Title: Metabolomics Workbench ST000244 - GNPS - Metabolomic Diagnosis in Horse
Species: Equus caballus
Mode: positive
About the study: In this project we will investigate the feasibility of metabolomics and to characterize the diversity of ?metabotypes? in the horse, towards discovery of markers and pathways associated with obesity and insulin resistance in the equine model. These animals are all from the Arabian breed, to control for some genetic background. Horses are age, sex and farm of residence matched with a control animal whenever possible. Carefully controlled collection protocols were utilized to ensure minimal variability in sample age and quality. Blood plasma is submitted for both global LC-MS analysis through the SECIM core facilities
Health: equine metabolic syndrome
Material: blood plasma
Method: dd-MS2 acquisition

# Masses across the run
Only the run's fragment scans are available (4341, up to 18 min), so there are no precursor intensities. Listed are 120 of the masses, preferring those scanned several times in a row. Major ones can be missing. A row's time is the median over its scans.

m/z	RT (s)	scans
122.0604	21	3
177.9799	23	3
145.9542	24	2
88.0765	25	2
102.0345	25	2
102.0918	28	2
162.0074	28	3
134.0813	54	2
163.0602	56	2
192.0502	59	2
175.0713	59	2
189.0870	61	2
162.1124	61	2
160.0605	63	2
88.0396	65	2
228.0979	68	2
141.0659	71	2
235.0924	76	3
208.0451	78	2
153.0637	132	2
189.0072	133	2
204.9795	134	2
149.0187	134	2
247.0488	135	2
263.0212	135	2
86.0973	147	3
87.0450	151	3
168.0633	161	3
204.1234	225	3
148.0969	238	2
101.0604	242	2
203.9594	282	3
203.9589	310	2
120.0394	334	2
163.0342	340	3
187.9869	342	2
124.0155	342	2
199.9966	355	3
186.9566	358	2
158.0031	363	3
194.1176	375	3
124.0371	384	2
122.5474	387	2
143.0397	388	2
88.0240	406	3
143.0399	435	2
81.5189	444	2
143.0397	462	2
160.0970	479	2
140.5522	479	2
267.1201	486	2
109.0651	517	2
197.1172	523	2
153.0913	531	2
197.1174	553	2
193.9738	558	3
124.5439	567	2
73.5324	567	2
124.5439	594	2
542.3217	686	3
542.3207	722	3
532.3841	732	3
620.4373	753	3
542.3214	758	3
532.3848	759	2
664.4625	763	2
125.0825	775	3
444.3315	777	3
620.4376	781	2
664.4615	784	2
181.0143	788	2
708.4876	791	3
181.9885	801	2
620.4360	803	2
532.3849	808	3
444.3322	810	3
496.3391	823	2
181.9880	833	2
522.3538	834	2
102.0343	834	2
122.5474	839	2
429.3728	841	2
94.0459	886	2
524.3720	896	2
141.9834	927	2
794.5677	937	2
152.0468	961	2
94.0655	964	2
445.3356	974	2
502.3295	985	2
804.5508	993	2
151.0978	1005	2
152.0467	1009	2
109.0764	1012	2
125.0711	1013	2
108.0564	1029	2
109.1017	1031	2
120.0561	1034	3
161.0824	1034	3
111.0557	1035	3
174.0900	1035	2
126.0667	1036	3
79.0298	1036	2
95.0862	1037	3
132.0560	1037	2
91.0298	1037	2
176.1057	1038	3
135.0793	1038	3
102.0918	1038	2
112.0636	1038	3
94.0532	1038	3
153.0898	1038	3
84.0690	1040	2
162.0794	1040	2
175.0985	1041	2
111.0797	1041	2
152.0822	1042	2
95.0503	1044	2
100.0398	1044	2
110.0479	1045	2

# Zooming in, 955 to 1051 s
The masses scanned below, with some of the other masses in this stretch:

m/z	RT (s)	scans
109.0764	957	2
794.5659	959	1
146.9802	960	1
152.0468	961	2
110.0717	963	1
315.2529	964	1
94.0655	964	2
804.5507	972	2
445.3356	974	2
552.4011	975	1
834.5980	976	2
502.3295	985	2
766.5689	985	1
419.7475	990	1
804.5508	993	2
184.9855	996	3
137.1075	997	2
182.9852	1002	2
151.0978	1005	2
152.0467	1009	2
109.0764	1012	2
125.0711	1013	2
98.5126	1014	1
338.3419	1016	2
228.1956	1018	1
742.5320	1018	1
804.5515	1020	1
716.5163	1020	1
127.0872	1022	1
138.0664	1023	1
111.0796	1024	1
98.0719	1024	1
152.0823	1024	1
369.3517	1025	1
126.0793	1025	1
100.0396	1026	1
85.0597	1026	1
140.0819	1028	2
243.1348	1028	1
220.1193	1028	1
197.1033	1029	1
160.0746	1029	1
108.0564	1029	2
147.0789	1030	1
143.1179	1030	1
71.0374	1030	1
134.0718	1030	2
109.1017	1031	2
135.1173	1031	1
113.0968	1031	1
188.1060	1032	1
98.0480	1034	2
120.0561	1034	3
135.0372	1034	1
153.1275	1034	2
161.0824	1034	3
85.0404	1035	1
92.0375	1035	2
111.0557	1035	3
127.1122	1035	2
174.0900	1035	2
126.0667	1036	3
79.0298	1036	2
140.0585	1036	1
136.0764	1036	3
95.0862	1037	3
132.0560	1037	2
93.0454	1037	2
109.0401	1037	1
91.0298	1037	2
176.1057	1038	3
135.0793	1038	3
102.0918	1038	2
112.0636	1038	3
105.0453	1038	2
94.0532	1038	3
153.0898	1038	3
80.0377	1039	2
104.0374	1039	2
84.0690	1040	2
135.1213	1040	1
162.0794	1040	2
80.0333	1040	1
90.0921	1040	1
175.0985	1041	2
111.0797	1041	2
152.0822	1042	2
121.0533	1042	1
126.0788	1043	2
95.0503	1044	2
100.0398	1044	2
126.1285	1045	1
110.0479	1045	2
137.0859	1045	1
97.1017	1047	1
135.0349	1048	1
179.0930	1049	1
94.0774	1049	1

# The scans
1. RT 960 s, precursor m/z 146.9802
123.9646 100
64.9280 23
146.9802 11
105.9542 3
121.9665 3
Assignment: Reads as inorganic or metal-containing ion.

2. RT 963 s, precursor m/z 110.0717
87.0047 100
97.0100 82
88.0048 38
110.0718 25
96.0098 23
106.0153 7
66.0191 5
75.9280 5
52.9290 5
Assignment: Best ion formula, uncertain: C5H8N3+. The call may need more than this one scan. Much of the strong signal is not assigned to this ion.

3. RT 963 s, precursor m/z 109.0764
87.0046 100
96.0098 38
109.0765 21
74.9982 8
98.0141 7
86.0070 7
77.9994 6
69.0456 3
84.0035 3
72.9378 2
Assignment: Best ion formula, uncertain: C6H9N2+. Another ion of the same compound would help confirm this. Much of the strong signal is not assigned to this ion.

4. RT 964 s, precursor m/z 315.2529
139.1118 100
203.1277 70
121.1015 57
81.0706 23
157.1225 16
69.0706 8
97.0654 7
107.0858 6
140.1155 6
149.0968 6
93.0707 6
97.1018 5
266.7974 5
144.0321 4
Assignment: Putatively Dibutyl sebacate (C18H34O4, [M+H]+): CCCCOC(=O)CCCCCCCCC(=O)OCCCC.
Assigned peaks: 69.0706: C5H9+ | 81.0706: C6H9+ | 93.0707: C7H9+ | 97.0654: C6H9O+ | 97.1018: C7H13+ | 107.0858: C8H11+ | 121.1015: C9H13+ | 139.1118: C9H15O+ | 149.0968: C10H13O+ | 157.1225: C9H17O2+ from *CCCCC(=O)OCCCC | 203.1277: C10H19O4+

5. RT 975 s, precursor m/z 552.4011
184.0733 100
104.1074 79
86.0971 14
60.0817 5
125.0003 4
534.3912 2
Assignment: LPC 20:0, C28H58NO7P, [M+H]+; lysophosphatidylcholine by its class-specific fragments. The spectrum gives chain length, not branching or attachment site.
Assigned peaks: 60.0817: C3H10N+ | 86.0971: C5H12N+ | 104.1074: C5H14NO+ | 184.0733: C5H15NO4P+

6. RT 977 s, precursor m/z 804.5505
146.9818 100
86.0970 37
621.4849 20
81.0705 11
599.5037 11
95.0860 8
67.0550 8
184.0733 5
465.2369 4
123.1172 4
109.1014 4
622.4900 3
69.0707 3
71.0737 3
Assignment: Tentatively the lipid PC 36:4 (C44H80NO8P, [M+Na]+).
Assigned peaks: 67.0550: C5H7+ | 81.0705: C6H9+ | 86.0970: C5H12N+ | 95.0860: C7H11+ | 146.9818: C2H5NaO4P+

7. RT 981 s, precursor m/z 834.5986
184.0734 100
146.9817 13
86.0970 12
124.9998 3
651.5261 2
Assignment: Lipid PC 40:6 (C48H84NO8P, [M+H]+); chains and positions are not fixed.
Assigned peaks: 86.0970: C5H12N+ | 184.0734: C5H15NO4P+

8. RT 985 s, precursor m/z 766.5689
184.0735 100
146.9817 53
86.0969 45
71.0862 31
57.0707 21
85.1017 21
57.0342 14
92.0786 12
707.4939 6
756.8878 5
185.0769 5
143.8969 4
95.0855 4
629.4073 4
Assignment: Best ion formula, uncertain: C44H81NO7P+.
Assigned peaks: 57.0342: C3H5O+ | 57.0707: C4H9+ | 71.0862: C5H11+ | 85.1017: C6H13+ | 86.0969: C5H12N+ | 184.0735: C5H15NO4P+

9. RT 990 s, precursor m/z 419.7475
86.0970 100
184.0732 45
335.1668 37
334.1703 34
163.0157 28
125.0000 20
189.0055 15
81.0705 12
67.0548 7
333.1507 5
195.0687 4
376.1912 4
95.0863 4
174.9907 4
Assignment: Low-mass fragments fit 86.0970 C5H12N+, 81.0705 C6H9+, 67.0548 C5H7+. No formula scored well. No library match.

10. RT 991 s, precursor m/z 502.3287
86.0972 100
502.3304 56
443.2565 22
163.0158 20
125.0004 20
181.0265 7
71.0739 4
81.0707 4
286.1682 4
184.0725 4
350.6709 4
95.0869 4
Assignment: Likely formula C26H48NO6P ([M+H]+, ion C26H49NO6P+).
Assigned peaks: 81.0707: C6H9+ | 86.0972: C5H12N+ | 125.0004: C2H6O4P+ | 163.0158: C5H8O4P+ | 181.0265: C5H10O5P+ | 443.2565: C23H40O6P+ | 502.3304: C26H49NO6P+ (precursor)

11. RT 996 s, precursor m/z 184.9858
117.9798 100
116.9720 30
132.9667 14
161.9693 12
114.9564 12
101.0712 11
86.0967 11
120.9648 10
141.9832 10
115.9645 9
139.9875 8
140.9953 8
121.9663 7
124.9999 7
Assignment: Reads as inorganic or metal-containing ion.

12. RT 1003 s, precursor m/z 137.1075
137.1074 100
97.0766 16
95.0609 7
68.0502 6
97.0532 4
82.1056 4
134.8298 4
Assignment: Likely formula C8H12N2 ([M+H]+, ion C8H13N2+).
Assigned peaks: 68.0502: C4H6N+ | 95.0609: C5H7N2+ | 97.0766: C5H9N2+ | 137.1074: C8H13N2+ (precursor)
Possible structures for C8H12N2 [M+H]+ (probability): 0.09 3,5-dimethyl-1-prop-2-enylpyrazole, C=CCn1nc(C)cc1C | 0.05 2,5-dimethyl-1-prop-1-en-2-ylimidazole, C=C(C)n1c(C)cnc1C | 0.86 not listed

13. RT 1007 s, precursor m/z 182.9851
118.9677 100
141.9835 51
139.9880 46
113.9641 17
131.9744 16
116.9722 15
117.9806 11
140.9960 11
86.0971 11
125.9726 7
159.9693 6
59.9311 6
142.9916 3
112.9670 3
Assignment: Reads as inorganic or metal-containing ion.

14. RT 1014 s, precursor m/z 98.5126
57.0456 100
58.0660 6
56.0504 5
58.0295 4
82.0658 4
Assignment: No formula scored well. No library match.

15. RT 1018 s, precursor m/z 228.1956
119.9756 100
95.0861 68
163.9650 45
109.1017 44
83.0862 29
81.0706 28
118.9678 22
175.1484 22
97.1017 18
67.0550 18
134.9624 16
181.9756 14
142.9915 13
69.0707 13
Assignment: Composition C13H26NO2+; not identified further.
Assigned peaks: 67.0550: C5H7+ | 69.0707: C5H9+ | 81.0706: C6H9+ | 83.0862: C6H11+ | 95.0861: C7H11+ | 97.1017: C7H13+ | 109.1017: C8H13+ | 175.1484: C13H19+

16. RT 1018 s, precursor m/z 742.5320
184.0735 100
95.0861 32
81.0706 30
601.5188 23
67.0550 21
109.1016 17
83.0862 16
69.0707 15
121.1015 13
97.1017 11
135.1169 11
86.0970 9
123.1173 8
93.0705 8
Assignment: Composition C41H77NO8P+; not identified further.
Assigned peaks: 67.0550: C5H7+ | 69.0707: C5H9+ | 81.0706: C6H9+ | 83.0862: C6H11+ | 86.0970: C5H12N+ | 93.0705: C7H9+ | 95.0861: C7H11+ | 97.1017: C7H13+ | 109.1016: C8H13+ | 121.1015: C9H13+ | 123.1173: C9H15+ | 135.1169: C10H15+ | 184.0735: C5H15NO4P+ | 601.5188: C39H69O4+

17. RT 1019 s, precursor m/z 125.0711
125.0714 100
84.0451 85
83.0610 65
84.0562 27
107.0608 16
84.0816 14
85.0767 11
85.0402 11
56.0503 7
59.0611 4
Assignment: Composition C6H9N2O+; not identified further.
Assigned peaks: 56.0503: C3H6N+ | 59.0611: C2H7N2+ | 83.0610: C4H7N2+ | 84.0451: C4H6NO+ | 85.0402: C3H5N2O+ | 107.0608: C6H7N2+ | 125.0714: C6H9N2O+ (precursor)

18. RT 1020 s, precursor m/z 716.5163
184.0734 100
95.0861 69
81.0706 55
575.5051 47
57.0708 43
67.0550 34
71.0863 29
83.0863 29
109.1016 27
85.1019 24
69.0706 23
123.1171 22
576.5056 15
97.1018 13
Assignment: Low-mass fragments fit 123.1171 C9H15+, 109.1016 C8H13+, 97.1018 C7H13+, 95.0861 C7H11+, 85.1019 C6H13+, 83.0863 C6H11+, 81.0706 C6H9+, 71.0863 C5H11+, 69.0706 C5H9+, 67.0550 C5H7+, 57.0708 C4H9+. Candidate ion formulas, none certain: C39H74NO8S+, score 0.11. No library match.

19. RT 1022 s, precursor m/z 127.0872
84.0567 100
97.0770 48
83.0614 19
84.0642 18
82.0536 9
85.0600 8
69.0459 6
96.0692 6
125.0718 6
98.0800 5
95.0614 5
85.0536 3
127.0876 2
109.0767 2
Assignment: Best ion formula, uncertain: C6H11N2O+. The call may need more than this one scan.
Assigned peaks: 69.0459: C3H5N2+ | 83.0614: C4H7N2+ | 95.0614: C5H7N2+ | 97.0770: C5H9N2+ | 127.0876: C6H11N2O+ (precursor)

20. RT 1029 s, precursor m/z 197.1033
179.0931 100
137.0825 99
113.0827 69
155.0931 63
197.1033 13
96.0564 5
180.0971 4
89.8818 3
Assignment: Likely formula C8H12N4O2 ([M+H]+, ion C8H13N4O2+).
Assigned peaks: 96.0564: C4H6N3+ | 113.0827: C4H9N4+ | 137.0825: C6H9N4+ | 155.0931: C6H11N4O+ | 179.0931: C8H11N4O+ | 197.1033: C8H13N4O2+ (precursor)

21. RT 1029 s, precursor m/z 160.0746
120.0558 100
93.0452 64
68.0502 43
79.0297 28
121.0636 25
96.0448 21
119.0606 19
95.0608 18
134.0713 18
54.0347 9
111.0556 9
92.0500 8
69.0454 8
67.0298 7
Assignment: Low-mass fragments fit 120.0558 C6H6N3+, 119.0606 C7H7N2+, 93.0452 C5H5N2+, 92.0500 C6H6N+, 68.0502 C4H6N+, 54.0347 C3H4N+. No formula scored well. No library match.

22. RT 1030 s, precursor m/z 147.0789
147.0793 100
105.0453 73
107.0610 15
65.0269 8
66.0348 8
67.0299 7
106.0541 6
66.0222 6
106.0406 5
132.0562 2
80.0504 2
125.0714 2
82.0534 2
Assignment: Low-mass fragments fit 107.0610 C6H7N2+, 105.0453 C6H5N2+. No formula scored well. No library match.

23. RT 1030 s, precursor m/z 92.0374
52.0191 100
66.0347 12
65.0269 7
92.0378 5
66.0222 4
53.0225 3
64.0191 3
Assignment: Low-mass fragments fit 52.0191 C3H2N+. No formula scored well. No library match.

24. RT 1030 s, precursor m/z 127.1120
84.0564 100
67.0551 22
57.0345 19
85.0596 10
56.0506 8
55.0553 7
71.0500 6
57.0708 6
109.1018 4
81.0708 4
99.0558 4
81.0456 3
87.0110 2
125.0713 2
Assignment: Composition C8H15O+; not identified further.
Assigned peaks: 55.0553: C4H7+ | 57.0345: C3H5O+ | 57.0708: C4H9+ | 67.0551: C5H7+ | 71.0500: C4H7O+ | 81.0708: C6H9+ | 109.1018: C8H13+

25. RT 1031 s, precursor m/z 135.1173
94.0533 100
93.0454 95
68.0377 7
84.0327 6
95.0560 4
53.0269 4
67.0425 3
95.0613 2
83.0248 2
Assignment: Best ion formula, uncertain: C10H15+. Another ion of the same compound would help confirm this. Much of the strong signal is not assigned to this ion.

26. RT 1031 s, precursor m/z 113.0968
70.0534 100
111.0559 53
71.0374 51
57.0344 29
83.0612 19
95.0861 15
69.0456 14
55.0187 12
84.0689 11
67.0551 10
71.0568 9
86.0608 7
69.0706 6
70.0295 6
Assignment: Best ion formula, uncertain: C7H13O+. The call may need more than this one scan. Much of the strong signal is not assigned to this ion.

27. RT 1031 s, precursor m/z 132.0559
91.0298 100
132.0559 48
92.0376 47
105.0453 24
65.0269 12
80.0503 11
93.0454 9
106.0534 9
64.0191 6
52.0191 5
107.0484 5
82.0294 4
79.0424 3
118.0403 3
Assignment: Composition C7H6N3+; not identified further.
Assigned peaks: 52.0191: C3H2N+ | 64.0191: C4H2N+ | 65.0269: C4H3N+• | 91.0298: C5H3N2+ | 92.0376: C5H4N2+• | 93.0454: C5H5N2+ | 105.0453: C6H5N2+ | 132.0559: C7H6N3+ (precursor)

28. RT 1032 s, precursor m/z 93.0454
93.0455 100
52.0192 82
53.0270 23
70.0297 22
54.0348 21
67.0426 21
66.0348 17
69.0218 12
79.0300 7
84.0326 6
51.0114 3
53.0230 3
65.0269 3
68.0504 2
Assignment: Composition C5H5N2+; not identified further.
Assigned peaks: 52.0192: C3H2N+ | 54.0348: C3H4N+ | 66.0348: C4H4N+ | 79.0300: C4H3N2+ | 93.0455: C5H5N2+ (precursor)

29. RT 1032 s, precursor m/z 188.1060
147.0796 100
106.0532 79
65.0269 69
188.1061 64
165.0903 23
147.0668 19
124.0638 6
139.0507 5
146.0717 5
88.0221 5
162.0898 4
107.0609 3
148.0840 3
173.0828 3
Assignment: Low-mass fragments fit 146.0717 C8H8N3+. No formula scored well. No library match.

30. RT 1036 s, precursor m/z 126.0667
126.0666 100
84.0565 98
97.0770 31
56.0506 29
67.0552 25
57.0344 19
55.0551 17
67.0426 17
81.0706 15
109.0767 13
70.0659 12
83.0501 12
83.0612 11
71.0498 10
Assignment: Likely formula C5H7N3O ([M+H]+, ion C5H8N3O+). A better scan would help confirm this.
Assigned peaks: 55.0551: C4H7+ | 56.0506: C3H6N+ | 57.0344: C3H5O+ | 70.0659: C4H8N+ | 71.0498: C4H7O+ | 83.0612: C4H7N2+ | 84.0565: C3H6N3+ | 126.0666: C5H8N3O+ (precursor)

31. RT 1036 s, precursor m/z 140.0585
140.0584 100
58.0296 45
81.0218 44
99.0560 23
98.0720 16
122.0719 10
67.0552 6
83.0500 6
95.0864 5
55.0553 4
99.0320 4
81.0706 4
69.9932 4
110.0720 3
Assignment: Low-mass fragments fit 99.0560 C4H7N2O+, 83.0500 C5H7O+, 67.0552 C5H7+. No formula scored well. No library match.

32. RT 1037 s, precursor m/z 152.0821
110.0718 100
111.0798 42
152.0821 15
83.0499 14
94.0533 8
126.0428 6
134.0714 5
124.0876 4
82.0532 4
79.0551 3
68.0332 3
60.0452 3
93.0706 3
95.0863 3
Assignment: Best ion formula, uncertain: C7H10N3O+.
Assigned peaks: 83.0499: C5H7O+ | 110.0718: C5H8N3+ | 124.0876: C6H10N3+ | 134.0714: C7H8N3+ | 152.0821: C7H10N3O+ (precursor)

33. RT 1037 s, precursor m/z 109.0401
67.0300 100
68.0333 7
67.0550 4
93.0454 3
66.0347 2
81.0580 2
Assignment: Losses from the precursor: C2H2O to 67.0300. Low-mass fragments fit 67.0300 C3H3N2+. Candidate ion formulas, none certain: C5H5N2O+, score 0.70. The first would be C5H4N2O as [M+H]+. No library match.

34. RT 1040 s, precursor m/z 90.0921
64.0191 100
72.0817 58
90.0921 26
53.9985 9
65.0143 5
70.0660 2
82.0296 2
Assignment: Losses from the precursor: H2O to 72.0817. Low-mass fragments fit 72.0817 C4H10N+. No formula scored well. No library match.

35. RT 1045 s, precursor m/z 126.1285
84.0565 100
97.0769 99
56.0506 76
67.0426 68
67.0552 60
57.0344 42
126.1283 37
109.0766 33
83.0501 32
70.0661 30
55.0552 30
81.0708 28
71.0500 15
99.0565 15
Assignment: Losses from the precursor: C2H7N to 81.0708, C4H8 to 70.0661, C3H9N to 67.0552. Low-mass fragments fit 81.0708 C6H9+, 70.0661 C4H8N+, 67.0552 C5H7+, 56.0506 C3H6N+, 55.0552 C4H7+. Commonly read as 70.0661 (proline immonium), though other structures fit. No formula scored well. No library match.

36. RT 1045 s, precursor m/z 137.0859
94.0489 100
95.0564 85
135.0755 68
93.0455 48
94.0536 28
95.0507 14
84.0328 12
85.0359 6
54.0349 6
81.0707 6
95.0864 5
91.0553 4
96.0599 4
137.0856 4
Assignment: Low-mass fragments fit 81.0707 C6H9+. No formula scored well. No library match.

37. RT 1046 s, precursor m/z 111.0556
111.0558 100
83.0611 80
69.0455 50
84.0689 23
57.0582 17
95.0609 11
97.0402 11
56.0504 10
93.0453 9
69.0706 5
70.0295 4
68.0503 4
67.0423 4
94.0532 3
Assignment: Composition C5H7N2O+; not identified further.
Assigned peaks: 56.0504: C3H6N+ | 68.0503: C4H6N+ | 69.0455: C3H5N2+ | 70.0295: C3H4NO+ | 83.0611: C4H7N2+ | 93.0453: C5H5N2+ | 97.0402: C4H5N2O+ | 111.0558: C5H7N2O+ (precursor)
Possible structures (probability): 0.08 1-methylpyrimidin-1-ium-5-ol, C[n+]1cncc(O)c1 as [M]+ | 0.05 4-methyl-1H-pyrazin-4-ium-2-one, C[n+]1ccnc([O-])c1 as [M]+ | 0.87 not listed

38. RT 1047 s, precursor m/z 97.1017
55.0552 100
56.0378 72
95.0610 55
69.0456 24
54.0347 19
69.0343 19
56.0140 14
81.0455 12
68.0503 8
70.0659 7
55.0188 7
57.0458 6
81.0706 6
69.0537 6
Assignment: Best ion formula, uncertain: C7H13+. May be an in-source fragment.

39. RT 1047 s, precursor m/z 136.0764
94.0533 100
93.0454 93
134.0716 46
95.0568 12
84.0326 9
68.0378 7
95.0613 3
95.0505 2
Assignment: Low-mass fragments fit 93.0454 C5H5N2+. No formula scored well. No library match.

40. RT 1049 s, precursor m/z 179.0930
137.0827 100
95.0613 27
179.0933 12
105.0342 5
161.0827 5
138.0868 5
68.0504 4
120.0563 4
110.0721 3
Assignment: Composition C8H11N4O+; not identified further.
Assigned peaks: 95.0613: C5H7N2+ | 137.0827: C6H9N4+ | 161.0827: C8H9N4+ | 179.0933: C8H11N4O+ (precursor)

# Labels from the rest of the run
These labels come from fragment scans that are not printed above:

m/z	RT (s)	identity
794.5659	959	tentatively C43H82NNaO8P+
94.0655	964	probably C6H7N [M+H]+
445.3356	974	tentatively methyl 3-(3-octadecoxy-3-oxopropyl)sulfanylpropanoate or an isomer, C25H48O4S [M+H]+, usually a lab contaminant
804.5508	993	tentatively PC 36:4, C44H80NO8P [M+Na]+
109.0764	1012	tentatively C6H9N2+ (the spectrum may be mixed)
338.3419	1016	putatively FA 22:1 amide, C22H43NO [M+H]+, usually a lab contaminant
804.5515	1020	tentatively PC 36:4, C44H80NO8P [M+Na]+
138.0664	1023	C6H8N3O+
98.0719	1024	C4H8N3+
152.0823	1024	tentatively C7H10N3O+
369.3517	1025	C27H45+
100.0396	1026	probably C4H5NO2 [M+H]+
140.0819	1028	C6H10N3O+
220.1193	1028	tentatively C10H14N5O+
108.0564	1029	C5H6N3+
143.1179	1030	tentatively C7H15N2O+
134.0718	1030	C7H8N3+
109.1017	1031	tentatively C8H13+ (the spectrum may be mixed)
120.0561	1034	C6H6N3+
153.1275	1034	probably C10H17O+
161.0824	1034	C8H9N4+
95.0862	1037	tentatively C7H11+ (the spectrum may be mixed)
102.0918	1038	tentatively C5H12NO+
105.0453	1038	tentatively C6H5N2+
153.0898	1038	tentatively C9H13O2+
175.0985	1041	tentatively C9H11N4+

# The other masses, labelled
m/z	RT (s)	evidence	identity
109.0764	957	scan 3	tentatively C6H9N2+ (the spectrum may be mixed)
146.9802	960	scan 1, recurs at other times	probably an inorganic or metal-containing ion (perhaps background, or a peak's tail)
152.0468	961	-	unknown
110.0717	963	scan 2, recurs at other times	tentatively C5H8N3+ (the spectrum may be mixed) (perhaps background, or a peak's tail)
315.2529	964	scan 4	putatively Dibutyl sebacate, C18H34O4 [M+H]+, usually a lab contaminant
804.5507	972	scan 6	tentatively PC 36:4, C44H80NO8P [M+Na]+
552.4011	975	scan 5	LPC 20:0, C28H58NO7P [M+H]+
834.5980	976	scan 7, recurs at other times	PC 40:6, C48H84NO8P [M+H]+ (perhaps background, or a peak's tail)
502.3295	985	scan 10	probably C26H48NO6P [M+H]+
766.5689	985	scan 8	tentatively C44H81NO7P+
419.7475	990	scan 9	unknown
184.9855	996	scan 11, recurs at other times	probably an inorganic or metal-containing ion (perhaps background, or a peak's tail)
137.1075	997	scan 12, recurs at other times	probably C8H12N2 [M+H]+ (perhaps background, or a peak's tail)
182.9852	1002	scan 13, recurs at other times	probably an inorganic or metal-containing ion (perhaps background, or a peak's tail)
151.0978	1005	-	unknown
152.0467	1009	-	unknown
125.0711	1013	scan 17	C6H9N2O+
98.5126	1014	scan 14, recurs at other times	unknown (perhaps background, or a peak's tail)
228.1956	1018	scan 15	C13H26NO2+
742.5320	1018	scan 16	C41H77NO8P+
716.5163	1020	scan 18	unknown
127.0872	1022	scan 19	tentatively C6H11N2O+
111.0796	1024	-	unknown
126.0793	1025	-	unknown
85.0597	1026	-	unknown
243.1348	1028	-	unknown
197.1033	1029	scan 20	probably C8H12N4O2 [M+H]+
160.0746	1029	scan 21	unknown
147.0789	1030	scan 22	unknown
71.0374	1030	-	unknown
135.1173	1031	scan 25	tentatively C10H15+ (the spectrum may be mixed)
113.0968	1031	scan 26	tentatively C7H13O+ (the spectrum may be mixed)
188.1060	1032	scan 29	unknown
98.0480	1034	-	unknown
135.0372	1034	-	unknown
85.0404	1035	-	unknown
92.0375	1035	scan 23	unknown
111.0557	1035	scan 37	C5H7N2O+
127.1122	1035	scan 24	C8H15O+
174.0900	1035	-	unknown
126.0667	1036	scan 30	probably C5H7N3O [M+H]+
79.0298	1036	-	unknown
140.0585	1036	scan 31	unknown
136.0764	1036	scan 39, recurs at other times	unknown (perhaps background, or a peak's tail)
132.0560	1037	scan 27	C7H6N3+
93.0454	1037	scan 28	C5H5N2+
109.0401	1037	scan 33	unknown
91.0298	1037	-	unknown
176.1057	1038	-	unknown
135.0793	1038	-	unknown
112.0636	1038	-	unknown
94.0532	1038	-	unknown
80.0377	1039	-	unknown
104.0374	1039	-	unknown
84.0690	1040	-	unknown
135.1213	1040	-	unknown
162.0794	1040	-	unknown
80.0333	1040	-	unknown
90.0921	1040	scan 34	unknown
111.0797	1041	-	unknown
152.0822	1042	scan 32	tentatively C7H10N3O+
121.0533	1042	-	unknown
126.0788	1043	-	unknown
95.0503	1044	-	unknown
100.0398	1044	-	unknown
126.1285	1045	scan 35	unknown
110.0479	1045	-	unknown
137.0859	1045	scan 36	unknown
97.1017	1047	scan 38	tentatively C7H13+
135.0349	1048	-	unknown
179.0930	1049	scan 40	C8H11N4O+
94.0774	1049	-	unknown